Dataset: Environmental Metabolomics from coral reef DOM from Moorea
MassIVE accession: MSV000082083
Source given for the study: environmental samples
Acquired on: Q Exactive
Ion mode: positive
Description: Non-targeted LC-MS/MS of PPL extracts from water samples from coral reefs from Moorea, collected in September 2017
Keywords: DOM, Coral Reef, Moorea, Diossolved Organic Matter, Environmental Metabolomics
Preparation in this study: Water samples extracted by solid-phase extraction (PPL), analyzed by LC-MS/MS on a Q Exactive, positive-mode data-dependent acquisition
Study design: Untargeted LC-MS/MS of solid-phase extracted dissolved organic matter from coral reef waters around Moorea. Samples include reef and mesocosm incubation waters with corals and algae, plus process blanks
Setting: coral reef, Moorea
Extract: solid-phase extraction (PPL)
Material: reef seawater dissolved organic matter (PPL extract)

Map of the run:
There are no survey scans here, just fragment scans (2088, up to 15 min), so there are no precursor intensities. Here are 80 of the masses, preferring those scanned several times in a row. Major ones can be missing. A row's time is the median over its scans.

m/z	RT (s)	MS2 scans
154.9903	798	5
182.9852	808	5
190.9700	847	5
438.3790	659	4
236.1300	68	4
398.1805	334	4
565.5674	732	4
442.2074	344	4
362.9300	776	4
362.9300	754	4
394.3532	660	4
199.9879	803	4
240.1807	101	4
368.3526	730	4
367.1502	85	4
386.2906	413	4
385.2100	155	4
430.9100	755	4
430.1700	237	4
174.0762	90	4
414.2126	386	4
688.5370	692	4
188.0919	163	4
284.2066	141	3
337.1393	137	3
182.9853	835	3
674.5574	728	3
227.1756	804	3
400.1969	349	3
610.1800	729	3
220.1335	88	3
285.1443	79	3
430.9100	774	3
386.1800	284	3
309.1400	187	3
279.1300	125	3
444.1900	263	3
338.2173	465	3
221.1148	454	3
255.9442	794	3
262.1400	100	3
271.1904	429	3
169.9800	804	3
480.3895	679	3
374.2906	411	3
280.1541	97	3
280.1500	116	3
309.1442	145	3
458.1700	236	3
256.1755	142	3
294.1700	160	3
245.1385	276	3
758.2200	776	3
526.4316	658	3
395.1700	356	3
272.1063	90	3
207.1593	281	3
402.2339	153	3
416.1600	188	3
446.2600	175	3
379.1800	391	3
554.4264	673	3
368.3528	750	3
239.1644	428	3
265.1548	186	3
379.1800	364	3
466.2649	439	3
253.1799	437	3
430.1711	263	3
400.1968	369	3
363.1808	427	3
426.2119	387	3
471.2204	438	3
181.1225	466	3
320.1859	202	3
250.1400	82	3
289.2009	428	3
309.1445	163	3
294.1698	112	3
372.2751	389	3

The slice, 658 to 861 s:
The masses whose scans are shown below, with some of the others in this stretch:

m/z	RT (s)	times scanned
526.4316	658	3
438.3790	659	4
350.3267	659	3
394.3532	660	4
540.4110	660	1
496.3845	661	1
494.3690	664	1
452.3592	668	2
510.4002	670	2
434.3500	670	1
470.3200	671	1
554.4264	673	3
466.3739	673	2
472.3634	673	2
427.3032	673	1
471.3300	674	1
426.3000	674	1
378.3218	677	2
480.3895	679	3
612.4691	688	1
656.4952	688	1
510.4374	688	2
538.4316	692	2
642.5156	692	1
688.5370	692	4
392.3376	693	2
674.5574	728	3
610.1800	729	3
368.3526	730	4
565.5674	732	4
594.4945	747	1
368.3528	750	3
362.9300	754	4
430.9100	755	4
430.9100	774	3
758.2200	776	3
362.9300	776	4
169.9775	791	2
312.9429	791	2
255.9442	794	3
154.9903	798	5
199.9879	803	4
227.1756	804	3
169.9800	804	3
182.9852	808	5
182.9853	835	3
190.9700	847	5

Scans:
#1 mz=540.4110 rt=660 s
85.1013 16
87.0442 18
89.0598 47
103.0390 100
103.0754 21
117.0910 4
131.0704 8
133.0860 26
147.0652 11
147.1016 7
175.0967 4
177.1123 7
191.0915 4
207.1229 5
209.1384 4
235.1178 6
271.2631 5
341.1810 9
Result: Ion C27H58NO9+, likely [M+NH4]+ of C27H54O9; structure open. (p = 0.94).
Possible structures for C27H54O9 [M+NH4]+ (probability): CCCCCCCCCCCCCOCCOCCOCCOCCOCCOCCOCC(=O)O: 13% | something else: 87%
Annotated peaks: m/z 85.1013 C6H13+ | m/z 87.0442 C4H7O2+ | m/z 89.0598 C4H9O2+ | m/z 103.0390 C4H7O3+ | m/z 103.0754 C5H11O2+ | m/z 117.0910 C6H13O2+ | m/z 131.0704 C6H11O3+ | m/z 133.0860 C6H13O3+ | m/z 147.0652 C6H11O4+ | m/z 147.1016 C7H15O3+ | m/z 175.0967 C8H15O4+ | m/z 177.1123 C8H17O4+ | m/z 191.0915 C8H15O5+ | m/z 207.1229 C9H19O5+ | m/z 235.1178 C10H19O6+ | m/z 271.2631 C17H35O2+ | m/z 341.1810 C14H29O9+

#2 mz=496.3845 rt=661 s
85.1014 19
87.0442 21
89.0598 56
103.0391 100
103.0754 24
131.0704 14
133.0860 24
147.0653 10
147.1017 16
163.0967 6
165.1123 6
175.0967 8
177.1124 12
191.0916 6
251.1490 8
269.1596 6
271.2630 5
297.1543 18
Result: Ion C25H54NO8+, likely [M+NH4]+ of C25H50O8; structure open. (p = 0.99). Class: Carboxylic acids and derivatives.
Possible structures for C25H50O8 [M+NH4]+ (probability): CCCCCCCCCCCCCOCCOCCOCCOCCOCCOCC(=O)O: 28% | something else: 72%
Annotated peaks: m/z 85.1014 C6H13+ | m/z 87.0442 C4H7O2+ | m/z 89.0598 C4H9O2+ | m/z 103.0391 C4H7O3+ | m/z 103.0754 C5H11O2+ | m/z 131.0704 C6H11O3+ | m/z 133.0860 C6H13O3+ | m/z 147.0653 C6H11O4+ | m/z 147.1017 C7H15O3+ | m/z 163.0967 C7H15O4+ | m/z 165.1123 C7H17O4+ | m/z 175.0967 C8H15O4+ | m/z 177.1124 C8H17O4+ | m/z 191.0916 C8H15O5+ | m/z 251.1490 C11H23O6+ | m/z 269.1596 C11H25O7+ | m/z 271.2630 C17H35O2+ | m/z 297.1543 C12H25O8+

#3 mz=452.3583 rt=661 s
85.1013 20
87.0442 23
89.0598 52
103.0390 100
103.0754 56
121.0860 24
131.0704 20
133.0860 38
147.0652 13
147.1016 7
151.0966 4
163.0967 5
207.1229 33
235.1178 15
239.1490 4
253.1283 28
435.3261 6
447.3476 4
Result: Ion C23H50NO7+, likely [M+NH4]+ of C23H46O7; structure open. (p = 0.93). Class: Carboxylic acids and derivatives.
Annotated peaks: m/z 85.1013 C6H13+ | m/z 87.0442 C4H7O2+ | m/z 89.0598 C4H9O2+ | m/z 103.0390 C4H7O3+ | m/z 103.0754 C5H11O2+ | m/z 121.0860 C5H13O3+ | m/z 131.0704 C6H11O3+ | m/z 133.0860 C6H13O3+ | m/z 147.0652 C6H11O4+ | m/z 147.1016 C7H15O3+ | m/z 151.0966 C6H15O4+ | m/z 163.0967 C7H15O4+ | m/z 207.1229 C9H19O5+ | m/z 235.1178 C10H19O6+ | m/z 253.1283 C10H21O7+

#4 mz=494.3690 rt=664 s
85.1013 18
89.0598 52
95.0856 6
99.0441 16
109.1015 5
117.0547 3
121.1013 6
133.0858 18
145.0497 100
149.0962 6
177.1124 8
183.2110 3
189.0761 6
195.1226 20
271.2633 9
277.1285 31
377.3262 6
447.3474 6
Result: Ion C25H52NO8+, likely [M+NH4]+ of C25H48O8; structure open. (p = 0.98).
Possible structures for C25H48O8 [M+NH4]+ (probability): CCCCCCCCCCCCCOCCOCCOCCOCCOC(=O)CCC(=O)O (in silico): 22% | something else: 78%
Annotated peaks: m/z 85.1013 C6H13+ | m/z 89.0598 C4H9O2+ | m/z 95.0856 C7H11+ | m/z 99.0441 C5H7O2+ | m/z 109.1015 C8H13+ | m/z 121.1013 C9H13+ | m/z 133.0858 C6H13O3+ | m/z 145.0497 C6H9O4+ | m/z 149.0962 C10H13O+ | m/z 177.1124 C8H17O4+ | m/z 189.0761 C8H13O5+ | m/z 195.1226 C8H19O5+ | m/z 271.2633 C17H35O2+ | m/z 377.3262 C21H45O5+

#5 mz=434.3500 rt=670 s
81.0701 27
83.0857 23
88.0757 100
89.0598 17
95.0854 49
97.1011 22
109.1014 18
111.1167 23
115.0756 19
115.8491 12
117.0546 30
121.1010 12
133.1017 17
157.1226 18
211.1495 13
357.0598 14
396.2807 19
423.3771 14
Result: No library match. No confident formula. Small ions: 157.1226 C9H17O2+, 133.1017 C10H13+, 121.1010 C9H13+, 117.0546 C5H9O3+, 115.0756 C6H11O2+, 111.1167 C8H15+, 109.1014 C8H13+, 97.1011 C7H13+, 95.0854 C7H11+, 89.0598 C4H9O2+, 88.0757 C4H10NO+, 83.0857 C6H11+, 81.0701 C6H9+.

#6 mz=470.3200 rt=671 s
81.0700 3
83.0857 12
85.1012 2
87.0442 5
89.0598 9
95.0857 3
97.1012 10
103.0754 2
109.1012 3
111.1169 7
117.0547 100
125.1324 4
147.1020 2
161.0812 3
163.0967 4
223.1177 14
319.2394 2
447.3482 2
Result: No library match. No confident formula. Small ions: 117.0547 C5H9O3+, 111.1169 C8H15+, 97.1012 C7H13+, 89.0598 C4H9O2+, 83.0857 C6H11+.

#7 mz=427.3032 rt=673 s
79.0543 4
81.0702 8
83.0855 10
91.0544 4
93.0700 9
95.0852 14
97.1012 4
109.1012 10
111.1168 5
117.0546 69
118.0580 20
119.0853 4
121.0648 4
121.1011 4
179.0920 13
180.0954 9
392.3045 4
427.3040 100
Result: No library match. Tentative formulas, best first: C22H44NaO6+, score 0.09. Small ions: 121.1011 C9H13+, 121.0648 C8H9O+, 119.0853 C9H11+, 117.0546 C5H9O3+, 111.1168 C8H15+, 109.1012 C8H13+, 97.1012 C7H13+, 95.0852 C7H11+, 93.0700 C7H9+, 91.0544 C7H7+, 83.0855 C6H11+, 81.0702 C6H9+, 79.0543 C6H7+.

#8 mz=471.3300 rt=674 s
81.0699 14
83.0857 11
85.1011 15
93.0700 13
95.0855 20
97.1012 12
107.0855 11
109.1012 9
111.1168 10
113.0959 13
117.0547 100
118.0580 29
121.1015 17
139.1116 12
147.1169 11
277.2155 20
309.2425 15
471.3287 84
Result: Ion C24H48NaO7+, likely [M+Na]+ of C24H48O7; structure open. This ion alone may not settle the call. (p = 0.81).
Annotated peaks: m/z 81.0699 C6H9+ | m/z 83.0857 C6H11+ | m/z 85.1011 C6H13+ | m/z 93.0700 C7H9+ | m/z 95.0855 C7H11+ | m/z 97.1012 C7H13+ | m/z 107.0855 C8H11+ | m/z 109.1012 C8H13+ | m/z 111.1168 C8H15+ | m/z 113.0959 C7H13O+ | m/z 117.0547 C5H9O3+ | m/z 121.1015 C9H13+ | m/z 139.1116 C9H15O+ | m/z 147.1169 C11H15+ | m/z 471.3287 C24H48NaO7+ (precursor)

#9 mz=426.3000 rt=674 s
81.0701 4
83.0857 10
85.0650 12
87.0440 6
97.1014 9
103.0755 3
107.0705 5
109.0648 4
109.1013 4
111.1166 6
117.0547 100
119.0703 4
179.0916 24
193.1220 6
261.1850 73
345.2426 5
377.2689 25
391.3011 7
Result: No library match. Tentative formulas, best first: C27H40NO3+, score 0.53. Top candidate: [M+H]+ of C27H39NO3. Assuming C27H40NO3+: fragment formulas: 345.2426 C22H33O3+, 261.1850 C17H25O2+, 193.1220 C12H17O2+, 117.0547 C5H9O3+, 111.1166 C8H15+, 109.1013 C8H13+, 107.0705 C4H11O3+, 97.1014 C7H13+, 87.0440 C4H7O2+, 85.0650 C5H9O+, 83.0857 C6H11+, 81.0701 C6H9+.

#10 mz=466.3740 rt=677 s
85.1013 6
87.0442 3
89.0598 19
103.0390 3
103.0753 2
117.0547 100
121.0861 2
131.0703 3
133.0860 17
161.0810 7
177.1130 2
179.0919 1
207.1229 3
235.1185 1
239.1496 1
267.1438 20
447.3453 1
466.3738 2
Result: Elutes with scan 8, and the two masses fit one molecule, C24H48O7, as [M+Na]+ there and [M+NH4]+ here. Tentatively CCCCCCCCCCCCCOCCOCCOCCOCCOCC(=O)OC or a related isomer (C24H48O7, [M+NH4]+). (p = 0.62).
Annotated peaks: m/z 85.1013 C6H13+ | m/z 117.0547 C5H9O3+ | m/z 161.0810 C7H13O4+ | m/z 267.1438 C11H23O7+ | m/z 466.3738 C24H52NO7+ (precursor)

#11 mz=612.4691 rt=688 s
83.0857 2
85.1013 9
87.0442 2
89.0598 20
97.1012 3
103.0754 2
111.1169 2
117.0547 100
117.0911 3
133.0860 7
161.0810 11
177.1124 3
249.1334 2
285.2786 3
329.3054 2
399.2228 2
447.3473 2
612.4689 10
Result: Ion C31H66NO10+, likely [M+NH4]+ of C31H62O10; structure open. (p = 0.99). Class: Carboxylic acids and derivatives.
Possible structures for C31H62O10 [M+NH4]+ (probability): CCCCCCCCCCCCCCOCCOCCOCCOCCOCCOCCOCCOCC(=O)OC (in silico): 20% | something else: 80%
Annotated peaks: m/z 85.1013 C6H13+ | m/z 89.0598 C4H9O2+ | m/z 117.0547 C5H9O3+ | m/z 133.0860 C6H13O3+ | m/z 161.0810 C7H13O4+ | m/z 612.4689 C31H66NO10+ (precursor)

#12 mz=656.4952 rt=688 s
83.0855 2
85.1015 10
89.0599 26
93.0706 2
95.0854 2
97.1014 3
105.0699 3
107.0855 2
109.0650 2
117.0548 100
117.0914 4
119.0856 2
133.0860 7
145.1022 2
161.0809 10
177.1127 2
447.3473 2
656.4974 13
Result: Ion C33H70NO11+, likely [M+NH4]+ of C33H66O11; structure open. (p = 0.98). Class: Carboxylic acids and derivatives.
Possible structures for C33H66O11 [M+NH4]+ (probability): CCCCCCCCCCCCCCOCCOCCOCCOCCOCCOCCOCCOCCOCC(=O)OC (in silico): 15% | something else: 85%
Annotated peaks: m/z 85.1015 C6H13+ | m/z 89.0599 C4H9O2+ | m/z 117.0548 C5H9O3+ | m/z 133.0860 C6H13O3+ | m/z 161.0809 C7H13O4+ | m/z 656.4974 C33H70NO11+ (precursor)

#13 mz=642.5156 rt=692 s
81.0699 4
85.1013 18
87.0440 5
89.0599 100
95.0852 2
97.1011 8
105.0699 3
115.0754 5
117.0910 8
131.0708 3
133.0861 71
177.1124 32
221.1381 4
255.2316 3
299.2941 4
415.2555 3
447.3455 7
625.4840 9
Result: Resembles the [M+NH4]+ spectrum of Polidocanol (CCCCCCCCCCCCOCCOCCOCCOCCOCCOCCOCCOCCOCCO, m/z 600.4681); the precursor differs by +C3H6. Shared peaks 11, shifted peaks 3. Formula C33H68O10, [M+NH4]+. The formula is firmer than the structure.
Annotated peaks: m/z 85.1013 C6H13+ | m/z 87.0440 C4H7O2+ | m/z 89.0599 C4H9O2+ | m/z 97.1011 C7H13+ | m/z 117.0910 C6H13O2+ | m/z 131.0708 C6H11O3+ | m/z 133.0861 C6H13O3+ | m/z 177.1124 C8H17O4+ | m/z 221.1381 C10H21O5+ | m/z 299.2941 C19H39O2+ | m/z 415.2555 C18H39O10+

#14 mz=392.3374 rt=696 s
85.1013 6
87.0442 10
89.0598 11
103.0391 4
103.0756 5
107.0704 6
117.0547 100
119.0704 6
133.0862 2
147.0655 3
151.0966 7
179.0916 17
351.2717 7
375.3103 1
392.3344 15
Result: Ion C21H46NO5+, likely [M+NH4]+ of C21H42O5; structure open. (p = 0.87).
Possible structures for C21H42O5 [M+NH4]+ (probability): CCCCCCCCCCCCCCOCCOCCOCC(=O)OC (in silico): 17% | something else: 83%
Annotated peaks: m/z 85.1013 C6H13+ | m/z 87.0442 C4H7O2+ | m/z 103.0756 C5H11O2+ | m/z 107.0704 C4H11O3+ | m/z 117.0547 C5H9O3+ | m/z 119.0704 C5H11O3+ | m/z 151.0966 C6H15O4+ | m/z 179.0916 C7H15O5+ | m/z 392.3344 C21H46NO5+ (precursor)

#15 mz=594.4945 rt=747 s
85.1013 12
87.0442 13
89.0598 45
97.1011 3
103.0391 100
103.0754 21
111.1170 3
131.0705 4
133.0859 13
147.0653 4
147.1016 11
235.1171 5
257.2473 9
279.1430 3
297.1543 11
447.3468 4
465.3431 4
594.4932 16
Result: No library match. Tentative formulas, best first: C32H68NO8+, score 0.80. Top candidate: [M+NH4]+ of C32H64O8. Assuming C32H68NO8+: fragment formulas: 297.1543 C12H25O8+, 257.2473 C16H33O2+, 235.1171 C10H19O6+, 147.1016 C7H15O3+, 147.0653 C6H11O4+, 131.0705 C6H11O3+, 103.0754 C5H11O2+, 103.0391 C4H7O3+, 87.0442 C4H7O2+, 85.1013 C6H13+.

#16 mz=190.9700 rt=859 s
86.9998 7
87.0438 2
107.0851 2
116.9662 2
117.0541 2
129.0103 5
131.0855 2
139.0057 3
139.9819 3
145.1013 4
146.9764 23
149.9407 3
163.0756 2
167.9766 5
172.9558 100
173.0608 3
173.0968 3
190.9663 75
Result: Reads as metal adduct ion. (p = 0.58)

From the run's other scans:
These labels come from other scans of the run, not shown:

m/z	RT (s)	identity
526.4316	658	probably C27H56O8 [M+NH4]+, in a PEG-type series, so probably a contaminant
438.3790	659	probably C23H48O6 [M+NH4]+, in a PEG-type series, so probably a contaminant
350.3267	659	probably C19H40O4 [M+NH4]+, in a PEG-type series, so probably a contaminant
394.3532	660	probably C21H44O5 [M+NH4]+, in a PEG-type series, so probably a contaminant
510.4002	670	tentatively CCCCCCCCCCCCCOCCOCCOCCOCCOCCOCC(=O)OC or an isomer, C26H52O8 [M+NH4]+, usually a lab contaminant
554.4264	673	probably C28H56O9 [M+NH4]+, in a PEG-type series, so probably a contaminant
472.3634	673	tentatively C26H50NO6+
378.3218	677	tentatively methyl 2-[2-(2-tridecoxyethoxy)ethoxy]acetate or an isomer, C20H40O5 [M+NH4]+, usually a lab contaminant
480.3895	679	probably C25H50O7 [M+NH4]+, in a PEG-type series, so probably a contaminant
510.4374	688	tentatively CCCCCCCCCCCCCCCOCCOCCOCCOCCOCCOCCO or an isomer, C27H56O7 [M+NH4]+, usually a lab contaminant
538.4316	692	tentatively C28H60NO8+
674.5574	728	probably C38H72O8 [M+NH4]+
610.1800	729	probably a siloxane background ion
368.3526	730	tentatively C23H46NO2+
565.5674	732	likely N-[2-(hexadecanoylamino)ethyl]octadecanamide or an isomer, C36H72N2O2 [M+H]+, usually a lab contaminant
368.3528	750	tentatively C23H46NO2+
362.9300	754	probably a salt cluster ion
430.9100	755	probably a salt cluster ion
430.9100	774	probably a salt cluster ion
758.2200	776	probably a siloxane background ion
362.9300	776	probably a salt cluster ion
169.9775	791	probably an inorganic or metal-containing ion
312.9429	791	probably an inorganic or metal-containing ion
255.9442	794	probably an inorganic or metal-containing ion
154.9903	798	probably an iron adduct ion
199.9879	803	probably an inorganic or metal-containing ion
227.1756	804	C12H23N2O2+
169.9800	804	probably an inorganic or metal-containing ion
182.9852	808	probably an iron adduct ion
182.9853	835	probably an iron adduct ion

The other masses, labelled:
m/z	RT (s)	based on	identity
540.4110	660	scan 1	probably C27H54O9 [M+NH4]+, in a PEG-type series, so probably a contaminant
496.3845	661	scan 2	probably C25H50O8 [M+NH4]+, in a PEG-type series, so probably a contaminant
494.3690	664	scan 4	probably C25H48O8 [M+NH4]+
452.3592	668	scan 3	probably C23H46O7 [M+NH4]+, in a PEG-type series, so probably a contaminant
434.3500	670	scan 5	unknown
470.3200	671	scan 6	unknown
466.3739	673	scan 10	tentatively CCCCCCCCCCCCCOCCOCCOCCOCCOCC(=O)OC or an isomer, C24H48O7 [M+NH4]+, usually a lab contaminant
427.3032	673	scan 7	unknown
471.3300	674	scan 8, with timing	probably [M+Na]+ of the molecule that gives 466.3739 (tentatively CCCCCCCCCCCCCOCCOCCOCCOCCOCC(=O)OC or an isomer), usually a lab contaminant
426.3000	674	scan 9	unknown
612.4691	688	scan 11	probably C31H62O10 [M+NH4]+, in a PEG-type series, so probably a contaminant
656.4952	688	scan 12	probably C33H66O11 [M+NH4]+, in a PEG-type series, so probably a contaminant
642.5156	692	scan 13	probably C33H68O10 [M+NH4]+, in a PEG-type series, so probably a contaminant
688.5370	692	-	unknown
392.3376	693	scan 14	probably C21H42O5 [M+NH4]+, in a PEG-type series, so probably a contaminant
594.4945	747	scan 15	unknown
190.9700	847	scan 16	probably a metal adduct ion

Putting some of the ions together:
- At 673 s, 2 masses probably come from one molecule, tentatively CCCCCCCCCCCCCOCCOCCOCCOCCOCC(=O)OC or an isomer (C24H48O7), usually a lab contaminant: 466.3739 [M+NH4]+ and 471.3300 [M+Na]+.